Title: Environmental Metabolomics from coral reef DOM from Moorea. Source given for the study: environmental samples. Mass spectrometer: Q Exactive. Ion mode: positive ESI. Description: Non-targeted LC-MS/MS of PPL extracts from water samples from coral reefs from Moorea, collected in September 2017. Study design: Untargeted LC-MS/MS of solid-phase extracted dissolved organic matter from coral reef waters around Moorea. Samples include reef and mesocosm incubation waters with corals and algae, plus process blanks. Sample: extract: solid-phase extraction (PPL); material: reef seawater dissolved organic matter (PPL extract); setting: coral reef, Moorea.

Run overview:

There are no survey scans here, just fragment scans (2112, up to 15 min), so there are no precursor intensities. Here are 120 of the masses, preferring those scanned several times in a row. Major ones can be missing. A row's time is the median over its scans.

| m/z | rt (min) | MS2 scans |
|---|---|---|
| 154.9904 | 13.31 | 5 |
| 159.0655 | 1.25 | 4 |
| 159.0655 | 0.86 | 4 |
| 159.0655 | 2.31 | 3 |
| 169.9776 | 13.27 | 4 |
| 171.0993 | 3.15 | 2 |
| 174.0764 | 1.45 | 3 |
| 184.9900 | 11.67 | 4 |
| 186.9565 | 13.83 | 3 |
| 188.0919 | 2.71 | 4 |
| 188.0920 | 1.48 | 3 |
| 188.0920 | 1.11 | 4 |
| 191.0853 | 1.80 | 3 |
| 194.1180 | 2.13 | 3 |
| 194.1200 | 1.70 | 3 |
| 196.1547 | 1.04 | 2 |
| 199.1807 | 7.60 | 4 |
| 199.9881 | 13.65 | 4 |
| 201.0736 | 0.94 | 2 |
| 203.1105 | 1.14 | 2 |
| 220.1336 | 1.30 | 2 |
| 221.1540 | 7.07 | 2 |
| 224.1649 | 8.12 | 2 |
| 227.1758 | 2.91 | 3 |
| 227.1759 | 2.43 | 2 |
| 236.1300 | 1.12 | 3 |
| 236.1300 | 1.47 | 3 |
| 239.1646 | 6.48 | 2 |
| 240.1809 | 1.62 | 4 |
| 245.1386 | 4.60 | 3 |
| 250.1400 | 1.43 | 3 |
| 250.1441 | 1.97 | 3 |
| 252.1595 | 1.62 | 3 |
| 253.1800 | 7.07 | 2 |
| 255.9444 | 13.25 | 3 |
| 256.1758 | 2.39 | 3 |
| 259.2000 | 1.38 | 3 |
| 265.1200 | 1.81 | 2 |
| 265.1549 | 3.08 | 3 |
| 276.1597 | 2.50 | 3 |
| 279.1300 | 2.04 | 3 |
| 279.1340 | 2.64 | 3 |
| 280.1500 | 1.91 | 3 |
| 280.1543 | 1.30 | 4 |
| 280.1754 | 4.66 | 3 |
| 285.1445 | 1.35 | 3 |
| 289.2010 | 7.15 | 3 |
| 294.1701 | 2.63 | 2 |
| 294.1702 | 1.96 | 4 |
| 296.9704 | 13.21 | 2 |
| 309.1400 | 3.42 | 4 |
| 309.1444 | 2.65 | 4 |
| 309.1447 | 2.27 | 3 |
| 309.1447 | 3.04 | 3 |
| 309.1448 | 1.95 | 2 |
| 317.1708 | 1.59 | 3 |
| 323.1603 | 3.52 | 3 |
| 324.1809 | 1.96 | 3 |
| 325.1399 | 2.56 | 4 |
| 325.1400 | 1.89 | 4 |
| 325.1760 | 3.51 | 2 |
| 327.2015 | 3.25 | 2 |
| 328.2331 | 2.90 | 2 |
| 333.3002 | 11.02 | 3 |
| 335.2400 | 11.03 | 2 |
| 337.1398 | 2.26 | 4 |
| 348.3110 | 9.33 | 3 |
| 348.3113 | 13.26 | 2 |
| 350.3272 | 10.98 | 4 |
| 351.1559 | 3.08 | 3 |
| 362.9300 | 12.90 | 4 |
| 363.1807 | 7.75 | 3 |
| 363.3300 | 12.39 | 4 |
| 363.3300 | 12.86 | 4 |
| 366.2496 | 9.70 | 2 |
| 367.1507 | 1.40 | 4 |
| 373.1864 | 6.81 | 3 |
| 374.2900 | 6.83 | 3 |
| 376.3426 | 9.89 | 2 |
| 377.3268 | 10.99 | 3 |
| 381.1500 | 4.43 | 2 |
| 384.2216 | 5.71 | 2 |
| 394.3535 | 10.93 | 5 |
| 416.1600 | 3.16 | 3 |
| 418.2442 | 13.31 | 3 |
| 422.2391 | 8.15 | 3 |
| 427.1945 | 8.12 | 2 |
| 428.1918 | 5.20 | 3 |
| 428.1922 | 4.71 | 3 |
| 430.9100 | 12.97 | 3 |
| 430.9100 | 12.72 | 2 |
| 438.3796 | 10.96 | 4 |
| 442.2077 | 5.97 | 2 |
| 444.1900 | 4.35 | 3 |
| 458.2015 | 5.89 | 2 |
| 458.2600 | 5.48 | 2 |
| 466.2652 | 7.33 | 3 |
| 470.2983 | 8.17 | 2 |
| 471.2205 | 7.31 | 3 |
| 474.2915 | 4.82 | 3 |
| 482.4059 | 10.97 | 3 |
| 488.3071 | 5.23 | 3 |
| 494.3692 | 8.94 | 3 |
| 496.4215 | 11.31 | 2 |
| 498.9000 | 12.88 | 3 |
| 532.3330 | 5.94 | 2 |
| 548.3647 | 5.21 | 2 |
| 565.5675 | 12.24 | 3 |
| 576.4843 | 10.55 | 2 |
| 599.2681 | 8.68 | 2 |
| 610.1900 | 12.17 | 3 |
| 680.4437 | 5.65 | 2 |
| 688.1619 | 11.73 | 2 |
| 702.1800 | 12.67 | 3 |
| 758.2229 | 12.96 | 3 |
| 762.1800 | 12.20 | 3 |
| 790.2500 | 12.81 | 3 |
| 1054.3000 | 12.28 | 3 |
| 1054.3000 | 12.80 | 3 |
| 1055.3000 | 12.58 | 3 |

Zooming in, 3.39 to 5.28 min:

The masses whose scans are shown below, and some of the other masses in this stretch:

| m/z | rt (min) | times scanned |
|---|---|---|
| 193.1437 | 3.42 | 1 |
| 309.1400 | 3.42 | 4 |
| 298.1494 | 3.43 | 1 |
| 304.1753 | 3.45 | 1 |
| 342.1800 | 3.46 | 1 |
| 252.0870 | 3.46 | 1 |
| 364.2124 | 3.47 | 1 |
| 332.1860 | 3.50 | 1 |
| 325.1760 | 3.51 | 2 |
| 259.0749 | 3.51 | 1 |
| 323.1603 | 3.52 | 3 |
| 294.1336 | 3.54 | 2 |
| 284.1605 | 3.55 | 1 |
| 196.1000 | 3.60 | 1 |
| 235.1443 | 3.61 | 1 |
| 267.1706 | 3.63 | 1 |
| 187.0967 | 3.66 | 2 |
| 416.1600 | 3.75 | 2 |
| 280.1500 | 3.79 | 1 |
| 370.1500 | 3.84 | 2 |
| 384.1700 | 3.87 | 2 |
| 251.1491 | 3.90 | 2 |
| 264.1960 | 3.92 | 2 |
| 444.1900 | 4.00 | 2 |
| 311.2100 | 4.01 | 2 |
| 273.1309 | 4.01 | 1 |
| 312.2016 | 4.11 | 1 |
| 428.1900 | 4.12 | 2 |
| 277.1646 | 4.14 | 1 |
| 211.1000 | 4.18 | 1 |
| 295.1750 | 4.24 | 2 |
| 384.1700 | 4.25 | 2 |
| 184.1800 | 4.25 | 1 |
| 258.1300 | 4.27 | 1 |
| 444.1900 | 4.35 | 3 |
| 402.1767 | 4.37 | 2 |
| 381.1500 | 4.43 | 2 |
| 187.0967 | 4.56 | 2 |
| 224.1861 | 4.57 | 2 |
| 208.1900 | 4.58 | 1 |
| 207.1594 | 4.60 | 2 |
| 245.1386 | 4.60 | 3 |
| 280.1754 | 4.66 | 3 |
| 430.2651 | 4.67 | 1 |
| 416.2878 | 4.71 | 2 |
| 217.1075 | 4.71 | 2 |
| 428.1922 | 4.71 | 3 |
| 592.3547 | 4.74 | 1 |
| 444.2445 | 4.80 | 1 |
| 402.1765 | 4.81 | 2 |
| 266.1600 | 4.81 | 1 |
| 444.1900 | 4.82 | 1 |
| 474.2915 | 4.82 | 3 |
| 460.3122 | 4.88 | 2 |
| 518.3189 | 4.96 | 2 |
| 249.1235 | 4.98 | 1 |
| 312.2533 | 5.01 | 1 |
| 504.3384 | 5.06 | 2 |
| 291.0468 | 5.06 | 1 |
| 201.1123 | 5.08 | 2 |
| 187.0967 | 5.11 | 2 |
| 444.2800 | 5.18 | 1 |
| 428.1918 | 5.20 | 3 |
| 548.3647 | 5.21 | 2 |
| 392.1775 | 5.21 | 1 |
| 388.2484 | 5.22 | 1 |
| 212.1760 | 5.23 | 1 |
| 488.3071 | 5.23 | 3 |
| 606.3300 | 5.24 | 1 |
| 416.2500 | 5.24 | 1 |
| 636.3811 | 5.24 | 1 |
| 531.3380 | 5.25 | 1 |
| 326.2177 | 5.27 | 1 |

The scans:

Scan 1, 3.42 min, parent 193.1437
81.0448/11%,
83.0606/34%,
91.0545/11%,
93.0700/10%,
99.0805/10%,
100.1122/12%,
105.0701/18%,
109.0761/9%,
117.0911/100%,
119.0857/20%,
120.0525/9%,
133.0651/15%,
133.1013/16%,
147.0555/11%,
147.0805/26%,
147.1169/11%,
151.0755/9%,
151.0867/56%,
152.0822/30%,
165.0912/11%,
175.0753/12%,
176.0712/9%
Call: Ion C9H21O4+, likely [M+H]+ of C9H20O4; structure open.

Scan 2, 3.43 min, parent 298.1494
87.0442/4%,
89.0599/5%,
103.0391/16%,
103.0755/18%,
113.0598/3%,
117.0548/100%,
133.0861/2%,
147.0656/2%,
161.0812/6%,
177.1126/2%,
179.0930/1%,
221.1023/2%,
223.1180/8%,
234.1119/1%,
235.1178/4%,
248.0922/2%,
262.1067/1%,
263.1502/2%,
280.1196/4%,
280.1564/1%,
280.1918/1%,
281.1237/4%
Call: [M+NH4]+ of C11H20O8; best candidate, uncertain: COC(=O)COCCOCCOCCOCC(=O)O. Confidence 0.57. Likely class: Carboxylic acids and derivatives.
Peaks:
281.1237 = C11H21O8+ loss of NH3
223.1180 = C9H19O6+ loss of C2H5NO2
161.0812 = C7H13O4+ loss of C4H11NO4
117.0548 = C5H9O3+ loss of C6H15NO5
103.0755 = C5H11O2+ loss of C6H13NO6
103.0391 = C4H7O3+ loss of C7H17NO5
89.0599 = C4H9O2+
Structure candidates for C11H20O8 [M+NH4]+, most likely first:
COC(=O)COCCOCCOCCOCC(=O)O (57%)
not listed (43%)

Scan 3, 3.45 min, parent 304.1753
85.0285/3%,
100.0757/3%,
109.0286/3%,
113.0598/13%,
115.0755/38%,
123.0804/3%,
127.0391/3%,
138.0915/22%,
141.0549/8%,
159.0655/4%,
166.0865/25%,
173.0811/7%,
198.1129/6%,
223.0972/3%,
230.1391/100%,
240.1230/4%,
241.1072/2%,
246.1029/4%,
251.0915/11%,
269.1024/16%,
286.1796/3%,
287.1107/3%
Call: Ion formula probably C14H26NO6+. A better scan would help confirm this. Confidence 0.70.
Peaks:
240.1230 = C12H18NO4+
230.1391 = C11H20NO4+ loss of C3H6O2
198.1129 = C10H16NO3+ loss of C4H10O3
173.0811 = C8H13O4+ loss of C6H13NO2
166.0865 = C9H12NO2+
141.0549 = C7H9O3+ loss of C7H17NO3
138.0915 = C8H12NO+ loss of C6H14O5
115.0755 = C6H11O2+ loss of C8H15NO4
113.0598 = C6H9O2+ loss of C8H17NO4

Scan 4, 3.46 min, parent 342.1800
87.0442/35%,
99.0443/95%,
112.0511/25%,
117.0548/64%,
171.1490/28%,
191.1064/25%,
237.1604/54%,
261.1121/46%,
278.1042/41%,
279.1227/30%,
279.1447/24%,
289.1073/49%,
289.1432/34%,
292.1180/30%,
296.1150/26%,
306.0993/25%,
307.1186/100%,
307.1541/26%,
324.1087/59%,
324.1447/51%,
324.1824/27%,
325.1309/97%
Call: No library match. No confident formula. Fragments with one fitting formula: 171.1490 C9H19N2O+, 117.0548 C5H9O3+, 112.0511 C4H6N3O+, 99.0443 C5H7O2+, 87.0442 C4H7O2+.

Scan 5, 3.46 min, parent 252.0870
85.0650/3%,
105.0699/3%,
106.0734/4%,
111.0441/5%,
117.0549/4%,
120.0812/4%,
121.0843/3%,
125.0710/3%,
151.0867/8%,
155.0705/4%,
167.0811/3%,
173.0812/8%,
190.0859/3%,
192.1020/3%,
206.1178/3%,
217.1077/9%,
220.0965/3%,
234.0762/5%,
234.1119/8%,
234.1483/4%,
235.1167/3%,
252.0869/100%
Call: Ion formula probably C12H14NO5+. This spectrum alone may not be enough to confirm it.

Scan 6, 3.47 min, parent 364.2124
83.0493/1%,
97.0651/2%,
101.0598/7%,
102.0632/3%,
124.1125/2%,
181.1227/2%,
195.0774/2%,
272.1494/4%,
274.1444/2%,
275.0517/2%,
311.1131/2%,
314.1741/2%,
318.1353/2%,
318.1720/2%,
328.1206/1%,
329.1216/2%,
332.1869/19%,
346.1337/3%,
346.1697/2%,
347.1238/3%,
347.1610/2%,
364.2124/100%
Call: Ion formula probably C20H30NO5+. Confidence 0.81.
Peaks:
364.2124 = precursor
332.1869 = C19H26NO4+ loss of CH4O
274.1444 = C16H20NO3+ loss of C4H10O2
272.1494 = C13H22NO5+ loss of C7H8
181.1227 = C11H17O2+ loss of C9H13NO3
124.1125 = C8H14N+
101.0598 = C5H9O2+
97.0651 = C6H9O+
83.0493 = C5H7O+

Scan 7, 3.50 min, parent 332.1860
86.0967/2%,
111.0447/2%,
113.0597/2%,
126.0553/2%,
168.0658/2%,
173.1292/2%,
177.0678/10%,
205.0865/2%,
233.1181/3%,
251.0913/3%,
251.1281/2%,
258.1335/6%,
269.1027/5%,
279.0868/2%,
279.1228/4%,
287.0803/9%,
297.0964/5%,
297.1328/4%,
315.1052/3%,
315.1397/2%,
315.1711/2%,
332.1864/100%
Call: Ion formula probably C19H26NO4+.

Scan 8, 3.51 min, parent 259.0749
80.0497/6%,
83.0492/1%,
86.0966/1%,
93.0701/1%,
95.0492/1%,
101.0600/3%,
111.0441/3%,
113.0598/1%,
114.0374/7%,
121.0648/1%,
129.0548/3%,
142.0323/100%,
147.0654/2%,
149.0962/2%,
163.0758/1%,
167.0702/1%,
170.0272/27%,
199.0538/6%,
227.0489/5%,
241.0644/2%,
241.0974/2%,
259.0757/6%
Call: Ion C10H15N2O4S+, likely [M+H]+ of C10H14N2O4S; structure open. Confidence 0.97. Likely class: Carboxylic acids and derivatives.
Peaks:
259.0757 = precursor
227.0489 = C9H11N2O3S+ loss of CH4O
199.0538 = C8H11N2O2S+ loss of C2H4O2
170.0272 = C7H8NO2S+ loss of C3H7NO2
142.0323 = C6H8NOS+ loss of C4H7NO3
114.0374 = C5H8NS+ loss of C5H7NO4
80.0497 = C5H6N+ loss of C5H9NO4S

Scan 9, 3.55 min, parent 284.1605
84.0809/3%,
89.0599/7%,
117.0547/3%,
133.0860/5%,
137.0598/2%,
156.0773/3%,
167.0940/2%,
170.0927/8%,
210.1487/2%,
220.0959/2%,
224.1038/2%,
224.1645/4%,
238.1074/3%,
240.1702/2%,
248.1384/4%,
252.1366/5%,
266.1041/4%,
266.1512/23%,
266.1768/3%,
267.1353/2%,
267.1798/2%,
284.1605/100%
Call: The ion is C13H22N3O4+. Confidence 0.91.
Peaks:
284.1605 = precursor
266.1512 = C13H20N3O3+ loss of H2O
240.1702 = C12H22N3O2+ loss of CO2
238.1074 = C12H16NO4+ loss of CH6N2
224.1038 = C10H14N3O3+ loss of C3H8O
210.1487 = C12H20NO2+ loss of CH2N2O2
170.0927 = C7H12N3O2+ loss of C6H10O2
156.0773 = C6H10N3O2+ loss of C7H12O2
137.0598 = C8H9O2+ loss of C5H13N3O2
133.0860 = C6H13O3+ loss of C7H9N3O
117.0547 = C5H9O3+ loss of C8H13N3O
89.0599 = C4H9O2+ loss of C9H13N3O2
84.0809 = C5H10N+

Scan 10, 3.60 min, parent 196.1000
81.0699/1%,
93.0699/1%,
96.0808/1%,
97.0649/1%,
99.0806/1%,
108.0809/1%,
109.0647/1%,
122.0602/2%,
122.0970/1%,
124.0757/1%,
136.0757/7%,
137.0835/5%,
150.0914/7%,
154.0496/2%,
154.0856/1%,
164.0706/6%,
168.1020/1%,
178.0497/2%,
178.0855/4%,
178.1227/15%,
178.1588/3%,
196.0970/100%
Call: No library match. No confident formula.

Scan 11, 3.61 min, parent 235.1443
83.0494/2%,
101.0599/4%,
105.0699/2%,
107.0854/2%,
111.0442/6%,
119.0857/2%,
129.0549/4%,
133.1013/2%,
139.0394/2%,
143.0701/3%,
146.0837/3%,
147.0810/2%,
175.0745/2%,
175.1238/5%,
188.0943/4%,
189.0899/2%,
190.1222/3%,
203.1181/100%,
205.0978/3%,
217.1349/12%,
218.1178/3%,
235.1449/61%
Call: Ion C13H19N2O2+, likely [M+H]+ of C13H18N2O2; structure open. Confidence 0.74.
Peaks:
235.1449 = precursor
203.1181 = C12H15N2O+ loss of CH4O
175.1238 = C11H15N2+ loss of C2H4O2
111.0442 = C6H7O2+ loss of C7H12N2

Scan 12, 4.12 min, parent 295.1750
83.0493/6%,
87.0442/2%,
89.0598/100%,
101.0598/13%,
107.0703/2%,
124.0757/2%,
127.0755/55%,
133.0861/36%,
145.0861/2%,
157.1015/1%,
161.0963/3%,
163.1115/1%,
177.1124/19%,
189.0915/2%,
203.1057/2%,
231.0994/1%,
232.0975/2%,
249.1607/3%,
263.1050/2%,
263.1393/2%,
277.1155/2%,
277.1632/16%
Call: Level 3: related to the [M+H]+ ion of Tetraethyleneglycol monobutyl ether, CCCCOCCOCCOCCOCCO, with +CO2 (+43.9898 Da). Likely C13H26O7, observed as [M+H]+. The scaffold is a hypothesis.
Peaks:
177.1124 = C8H17O4+ loss of C5H10O3
145.0861 = C7H13O3+ loss of C6H14O4
133.0861 = C6H13O3+ loss of C7H14O4
127.0755 = C7H11O2+
107.0703 = C4H11O3+ loss of C9H16O4
101.0598 = C5H9O2+ loss of C8H18O5
89.0598 = C4H9O2+
87.0442 = C4H7O2+

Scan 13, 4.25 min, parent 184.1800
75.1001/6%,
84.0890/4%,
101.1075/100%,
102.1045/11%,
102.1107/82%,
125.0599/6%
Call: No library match. No confident formula. Fragments with one fitting formula: 101.1075 C5H13N2+.

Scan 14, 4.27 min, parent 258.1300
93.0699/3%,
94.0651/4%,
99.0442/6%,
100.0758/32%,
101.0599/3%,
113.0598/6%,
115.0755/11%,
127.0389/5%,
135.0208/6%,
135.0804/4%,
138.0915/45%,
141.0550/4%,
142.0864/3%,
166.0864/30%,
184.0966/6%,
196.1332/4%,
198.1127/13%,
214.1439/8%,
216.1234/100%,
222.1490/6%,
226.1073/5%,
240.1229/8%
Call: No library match. No confident formula. Fragments with one fitting formula: 115.0755 C6H11O2+, 100.0758 C5H10NO+.

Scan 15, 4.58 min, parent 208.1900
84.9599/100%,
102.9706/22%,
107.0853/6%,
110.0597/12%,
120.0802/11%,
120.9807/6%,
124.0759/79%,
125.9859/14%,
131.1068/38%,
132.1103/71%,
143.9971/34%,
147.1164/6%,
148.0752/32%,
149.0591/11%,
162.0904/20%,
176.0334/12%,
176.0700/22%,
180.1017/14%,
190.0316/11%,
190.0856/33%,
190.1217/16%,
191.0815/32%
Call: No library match. No confident formula.

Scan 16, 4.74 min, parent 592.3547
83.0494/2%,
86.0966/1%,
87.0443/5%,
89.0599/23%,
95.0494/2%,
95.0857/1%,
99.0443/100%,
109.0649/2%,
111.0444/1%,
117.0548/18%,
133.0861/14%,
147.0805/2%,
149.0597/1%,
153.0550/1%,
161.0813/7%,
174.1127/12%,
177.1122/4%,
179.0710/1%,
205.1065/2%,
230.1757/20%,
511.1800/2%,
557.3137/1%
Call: Ion C25H54NO14+, likely [M+NH4]+ of C25H50O14; structure open. Confidence 0.95. Likely class: Carboxylic acids and derivatives.
Peaks:
230.1757 = C12H24NO3+
177.1122 = C8H17O4+
174.1127 = C8H16NO3+
161.0813 = C7H13O4+
133.0861 = C6H13O3+
117.0548 = C5H9O3+
99.0443 = C5H7O2+
89.0599 = C4H9O2+
87.0443 = C4H7O2+
Structure candidates for C25H50O14 [M+NH4]+, most likely first:
O=C(O)CCOCCOCCOCCOCCOCCOCCOCCOCCOCCOCCOCCO (9%)
COC(=O)COCCOCCOCCOCCOCCOCCOCCOCCOCCOCCOCCO (4%)
O=C(CCOCCOCCOCCOCCOCCOCCO)OCCOCCOCCOCCOCCO (in silico) (3%)
not listed (84%)

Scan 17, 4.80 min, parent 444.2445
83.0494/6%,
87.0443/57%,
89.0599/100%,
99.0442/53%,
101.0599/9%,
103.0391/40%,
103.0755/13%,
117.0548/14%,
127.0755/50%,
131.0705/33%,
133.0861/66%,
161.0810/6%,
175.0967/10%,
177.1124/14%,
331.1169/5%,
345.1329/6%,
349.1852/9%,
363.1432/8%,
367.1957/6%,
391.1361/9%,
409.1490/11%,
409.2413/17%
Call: Ion C18H38NO11+, likely [M+NH4]+ of C18H34O11; structure open. Confidence 0.90.
Peaks:
367.1957 = C16H31O9+ loss of C2H7NO2
349.1852 = C16H29O8+
177.1124 = C8H17O4+
175.0967 = C8H15O4+
161.0810 = C7H13O4+
133.0861 = C6H13O3+
131.0705 = C6H11O3+
127.0755 = C7H11O2+
117.0548 = C5H9O3+
103.0755 = C5H11O2+
103.0391 = C4H7O3+
101.0599 = C5H9O2+
99.0442 = C5H7O2+
89.0599 = C4H9O2+
87.0443 = C4H7O2+
83.0494 = C5H7O+
Structure candidates for C18H34O11 [M+NH4]+, most likely first:
O=C(O)CCOCCOCCOCCOCCOCCOCCOCCC(=O)O (12%)
not listed (88%)

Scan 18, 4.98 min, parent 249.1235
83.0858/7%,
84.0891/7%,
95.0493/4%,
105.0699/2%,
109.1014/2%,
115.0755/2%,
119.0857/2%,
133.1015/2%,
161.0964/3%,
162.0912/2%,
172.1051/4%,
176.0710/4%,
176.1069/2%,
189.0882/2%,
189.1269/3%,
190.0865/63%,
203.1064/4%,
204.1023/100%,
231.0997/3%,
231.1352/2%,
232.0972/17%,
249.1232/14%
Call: Ion C13H17N2O3+, likely [M+H]+ of C13H16N2O3; structure open. Confidence 0.90.
Peaks:
249.1232 = precursor
232.0972 = C13H14NO3+ loss of NH3
204.1023 = C12H14NO2+ loss of CH3NO
190.0865 = C11H12NO2+ loss of C2H5NO
176.0710 = C10H10NO2+ loss of C3H7NO
83.0858 = C6H11+ loss of C7H6N2O3
Structure candidates for C13H16N2O3 [M+H]+, most likely first:
2-(5-methoxy-1,3-dimethyl-2-oxoindol-3-yl)acetamide, COc1ccc2c(c1)C(C)(CC(N)=O)C(=O)N2C (30%)
not listed (70%)

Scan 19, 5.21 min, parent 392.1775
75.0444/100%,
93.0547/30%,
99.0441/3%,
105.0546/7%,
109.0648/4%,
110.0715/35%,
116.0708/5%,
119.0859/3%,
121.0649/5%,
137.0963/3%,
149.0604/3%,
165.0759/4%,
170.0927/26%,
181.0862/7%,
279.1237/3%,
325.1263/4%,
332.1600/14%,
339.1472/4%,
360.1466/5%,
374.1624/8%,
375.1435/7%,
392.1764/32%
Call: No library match. No confident formula. Fragments with one fitting formula: 170.0927 C7H12N3O2+, 121.0649 C8H9O+, 116.0708 C5H10NO2+, 110.0715 C5H8N3+, 105.0546 C4H9O3+, 93.0547 C3H9O3+, 75.0444 C3H7O2+. Often a marker: 110.0715 (histidine immonium); isomers are possible.

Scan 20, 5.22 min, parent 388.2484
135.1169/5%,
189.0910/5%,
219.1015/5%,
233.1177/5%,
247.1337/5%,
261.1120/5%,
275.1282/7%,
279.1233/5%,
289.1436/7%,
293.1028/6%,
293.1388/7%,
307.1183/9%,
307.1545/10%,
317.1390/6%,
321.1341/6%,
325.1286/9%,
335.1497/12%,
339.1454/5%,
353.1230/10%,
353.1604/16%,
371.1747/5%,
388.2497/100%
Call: Ion formula probably C23H34NO4+. A better scan would help confirm this.

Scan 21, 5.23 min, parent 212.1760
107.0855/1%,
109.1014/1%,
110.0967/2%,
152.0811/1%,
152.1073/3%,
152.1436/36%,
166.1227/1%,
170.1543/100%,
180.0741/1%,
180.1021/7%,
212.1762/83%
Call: Ion C11H22N3O+, likely [M+H]+ of C11H21N3O; structure open. Confidence 0.82.
Peaks:
212.1762 = precursor
170.1543 = C10H20NO+ loss of CH2N2
152.1436 = C10H18N+ loss of CH4N2O

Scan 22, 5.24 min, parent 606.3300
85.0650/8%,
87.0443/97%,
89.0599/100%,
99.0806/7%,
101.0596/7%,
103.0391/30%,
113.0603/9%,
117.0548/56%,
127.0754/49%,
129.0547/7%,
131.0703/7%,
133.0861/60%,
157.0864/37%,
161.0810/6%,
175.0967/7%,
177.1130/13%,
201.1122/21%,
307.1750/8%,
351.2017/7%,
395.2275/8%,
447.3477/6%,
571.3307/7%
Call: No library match. Tentative formulas, best first: C32H48NO10+, score 0.19. Fragments with one fitting formula: 161.0810 C7H13O4+, 157.0864 C8H13O3+, 133.0861 C6H13O3+, 131.0703 C6H11O3+, 129.0547 C6H9O3+, 127.0754 C7H11O2+, 117.0548 C5H9O3+, 113.0603 C6H9O2+, 103.0391 C4H7O3+, 101.0596 C5H9O2+, 99.0806 C6H11O+, 89.0599 C4H9O2+, 87.0443 C4H7O2+, 85.0650 C5H9O+. Often a marker: 133.0861 (polyethylene glycol unit), 89.0599 (polyethylene glycol unit); isomers are possible.

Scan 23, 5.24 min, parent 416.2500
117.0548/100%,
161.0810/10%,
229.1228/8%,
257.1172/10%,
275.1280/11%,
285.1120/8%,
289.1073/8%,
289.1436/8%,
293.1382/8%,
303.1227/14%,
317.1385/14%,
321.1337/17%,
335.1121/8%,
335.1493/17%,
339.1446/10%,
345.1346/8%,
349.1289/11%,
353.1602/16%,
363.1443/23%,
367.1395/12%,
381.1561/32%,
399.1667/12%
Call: [M+NH4]+ of C17H34O10; a weak lead is COC(=O)COCCOCCOCCOCCOCCOCCOCCO or something close to it. Much of the strong signal is not assigned to this ion.

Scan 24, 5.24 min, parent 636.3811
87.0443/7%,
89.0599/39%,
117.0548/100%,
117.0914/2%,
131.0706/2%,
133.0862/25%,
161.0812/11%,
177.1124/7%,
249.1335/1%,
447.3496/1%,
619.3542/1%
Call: Likely COC(=O)COCCOCCOCCOCCOCCOCCOCCOCCOCCOCCOCCOCCO (C27H54O15, [M+NH4]+). Confidence 0.74.
Peaks:
177.1124 = C8H17O4+
161.0812 = C7H13O4+
133.0862 = C6H13O3+
117.0548 = C5H9O3+
89.0599 = C4H9O2+
87.0443 = C4H7O2+
Structure candidates for C27H54O15 [M+NH4]+, most likely first:
COC(=O)COCCOCCOCCOCCOCCOCCOCCOCCOCCOCCOCCOCCO (74%)
O=C(O)CCOCCOCCOCCOCCOCCOCCOCCOCCOCCOCCOCCOCCO (6%)
not listed (20%)

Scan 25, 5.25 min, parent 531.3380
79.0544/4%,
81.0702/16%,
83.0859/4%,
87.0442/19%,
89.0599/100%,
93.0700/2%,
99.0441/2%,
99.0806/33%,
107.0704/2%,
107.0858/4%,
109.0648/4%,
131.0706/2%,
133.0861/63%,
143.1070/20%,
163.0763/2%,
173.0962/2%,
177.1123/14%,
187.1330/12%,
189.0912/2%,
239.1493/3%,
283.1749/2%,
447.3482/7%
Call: Ion C24H51O12+, likely [M+H]+ of C24H50O12; structure open. Confidence 0.77. Likely class: Organooxygen compounds.
Peaks:
187.1330 = C10H19O3+
177.1123 = C8H17O4+
143.1070 = C8H15O2+
133.0861 = C6H13O3+
109.0648 = C7H9O+
107.0858 = C8H11+
99.0806 = C6H11O+
89.0599 = C4H9O2+
87.0442 = C4H7O2+
83.0859 = C6H11+
81.0702 = C6H9+
79.0544 = C6H7+
Structure candidates for C24H50O12 [M+H]+, most likely first:
CCC(COCCOCCOCCO)(COCCOCCOCCO)COCCOCCOCCO (12%)
OCCOCCOCCOCCOCCOCCCCC(O)COCCOCCOCCOCCO (in silico) (5%)
not listed (83%)

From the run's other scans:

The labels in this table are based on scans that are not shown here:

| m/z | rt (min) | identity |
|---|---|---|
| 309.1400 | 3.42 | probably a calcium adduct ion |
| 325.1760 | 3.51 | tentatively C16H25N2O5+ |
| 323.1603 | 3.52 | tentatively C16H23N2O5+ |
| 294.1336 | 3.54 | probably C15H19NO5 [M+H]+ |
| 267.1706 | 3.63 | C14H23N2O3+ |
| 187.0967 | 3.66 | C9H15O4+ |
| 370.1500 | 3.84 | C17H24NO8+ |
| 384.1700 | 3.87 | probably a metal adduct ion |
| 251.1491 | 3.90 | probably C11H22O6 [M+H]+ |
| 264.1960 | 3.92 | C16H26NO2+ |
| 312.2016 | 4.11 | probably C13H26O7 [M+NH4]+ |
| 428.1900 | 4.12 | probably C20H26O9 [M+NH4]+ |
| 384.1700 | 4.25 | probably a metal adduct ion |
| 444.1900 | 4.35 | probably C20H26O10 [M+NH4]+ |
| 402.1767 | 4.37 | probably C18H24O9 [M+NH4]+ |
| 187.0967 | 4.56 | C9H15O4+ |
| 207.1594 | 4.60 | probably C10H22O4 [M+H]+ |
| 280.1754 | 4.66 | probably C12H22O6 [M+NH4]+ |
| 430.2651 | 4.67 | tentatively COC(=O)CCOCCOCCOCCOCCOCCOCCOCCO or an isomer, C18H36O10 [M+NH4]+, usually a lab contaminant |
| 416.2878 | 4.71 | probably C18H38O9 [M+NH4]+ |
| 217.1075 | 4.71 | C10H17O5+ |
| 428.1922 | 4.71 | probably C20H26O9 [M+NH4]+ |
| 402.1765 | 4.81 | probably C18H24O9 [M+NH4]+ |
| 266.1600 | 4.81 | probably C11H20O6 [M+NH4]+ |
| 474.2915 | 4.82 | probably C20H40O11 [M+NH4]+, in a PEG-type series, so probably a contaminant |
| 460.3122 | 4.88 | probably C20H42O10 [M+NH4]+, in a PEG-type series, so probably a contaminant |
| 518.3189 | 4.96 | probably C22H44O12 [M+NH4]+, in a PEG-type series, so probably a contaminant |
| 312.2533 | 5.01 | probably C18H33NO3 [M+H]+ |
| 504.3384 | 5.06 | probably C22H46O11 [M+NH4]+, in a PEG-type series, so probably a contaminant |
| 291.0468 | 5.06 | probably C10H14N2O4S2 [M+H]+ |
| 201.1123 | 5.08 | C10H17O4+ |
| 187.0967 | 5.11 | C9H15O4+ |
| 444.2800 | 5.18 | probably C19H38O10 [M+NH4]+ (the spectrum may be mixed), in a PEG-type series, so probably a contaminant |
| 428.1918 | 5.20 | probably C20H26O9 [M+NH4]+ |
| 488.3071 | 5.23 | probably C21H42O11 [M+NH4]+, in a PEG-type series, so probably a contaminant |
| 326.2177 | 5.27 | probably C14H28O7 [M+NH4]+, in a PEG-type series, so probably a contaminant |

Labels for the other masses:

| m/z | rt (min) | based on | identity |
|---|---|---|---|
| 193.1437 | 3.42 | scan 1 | probably C9H20O4 [M+H]+ |
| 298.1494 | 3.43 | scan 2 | tentatively COC(=O)COCCOCCOCCOCC(=O)O, C11H20O8 [M+NH4]+, usually a lab contaminant |
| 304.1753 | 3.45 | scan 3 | tentatively C14H26NO6+ |
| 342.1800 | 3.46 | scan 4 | not assigned |
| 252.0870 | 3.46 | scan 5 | tentatively C12H14NO5+ |
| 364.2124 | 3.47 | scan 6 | tentatively C20H30NO5+ |
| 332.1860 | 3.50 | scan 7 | tentatively C19H26NO4+ |
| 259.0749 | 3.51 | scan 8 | probably C10H14N2O4S [M+H]+ |
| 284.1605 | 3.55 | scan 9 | C13H22N3O4+ |
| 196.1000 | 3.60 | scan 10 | not assigned |
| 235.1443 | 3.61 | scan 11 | probably C13H18N2O2 [M+H]+ |
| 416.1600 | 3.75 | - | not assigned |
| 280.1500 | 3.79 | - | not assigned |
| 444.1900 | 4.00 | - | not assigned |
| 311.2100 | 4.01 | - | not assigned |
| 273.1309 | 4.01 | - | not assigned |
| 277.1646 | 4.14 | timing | probably [M+H-H2O]+ of the molecule that gives 312.2016 (C13H26O7) |
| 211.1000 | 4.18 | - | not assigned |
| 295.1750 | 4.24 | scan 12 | probably C13H26O7 [M+H]+ |
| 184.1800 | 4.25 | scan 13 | not assigned |
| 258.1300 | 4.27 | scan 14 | not assigned |
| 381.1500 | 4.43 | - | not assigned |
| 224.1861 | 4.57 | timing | probably [M+NH4]+ of the molecule that gives 207.1594 (C10H22O4) |
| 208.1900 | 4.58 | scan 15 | not assigned |
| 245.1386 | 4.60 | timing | probably [M+H-H2O]+ of the molecule that gives 280.1754 (C12H22O6) |
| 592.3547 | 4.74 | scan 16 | probably C25H50O14 [M+NH4]+, in a PEG-type series, so probably a contaminant |
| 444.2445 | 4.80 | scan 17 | probably C18H34O11 [M+NH4]+, in a PEG-type series, so probably a contaminant |
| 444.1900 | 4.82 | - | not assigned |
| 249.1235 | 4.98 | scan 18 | probably C13H16N2O3 [M+H]+ |
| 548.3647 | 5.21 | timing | probably [M+NH4]+ of the molecule that gives 531.3380 (C24H50O12) |
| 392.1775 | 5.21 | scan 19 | not assigned |
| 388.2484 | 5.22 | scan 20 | tentatively C23H34NO4+ |
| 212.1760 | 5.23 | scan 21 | probably C11H21N3O [M+H]+ |
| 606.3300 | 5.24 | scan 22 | not assigned |
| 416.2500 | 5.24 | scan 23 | tentatively COC(=O)COCCOCCOCCOCCOCCOCCOCCO or an isomer, C17H34O10 [M+NH4]+ (the spectrum may be mixed), usually a lab contaminant |
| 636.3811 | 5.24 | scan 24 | likely COC(=O)COCCOCCOCCOCCOCCOCCOCCOCCOCCOCCOCCOCCO, C27H54O15 [M+NH4]+, usually a lab contaminant |
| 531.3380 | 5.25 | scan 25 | probably C24H50O12 [M+H]+ |

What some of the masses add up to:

- At 4.11 min, 2 masses probably come from one molecule, C13H26O7: 312.2016 [M+NH4]+ and 277.1646 [M+H-H2O]+.
- At 4.60 min, 2 masses probably come from one molecule, C10H22O4: 207.1594 [M+H]+ and 224.1861 [M+NH4]+.
- At 4.66 min, 2 masses probably come from one molecule, C12H22O6: 280.1754 [M+NH4]+ and 245.1386 [M+H-H2O]+.
- At 5.25 min, 2 masses probably come from one molecule, C24H50O12: 531.3380 [M+H]+ and 548.3647 [M+NH4]+.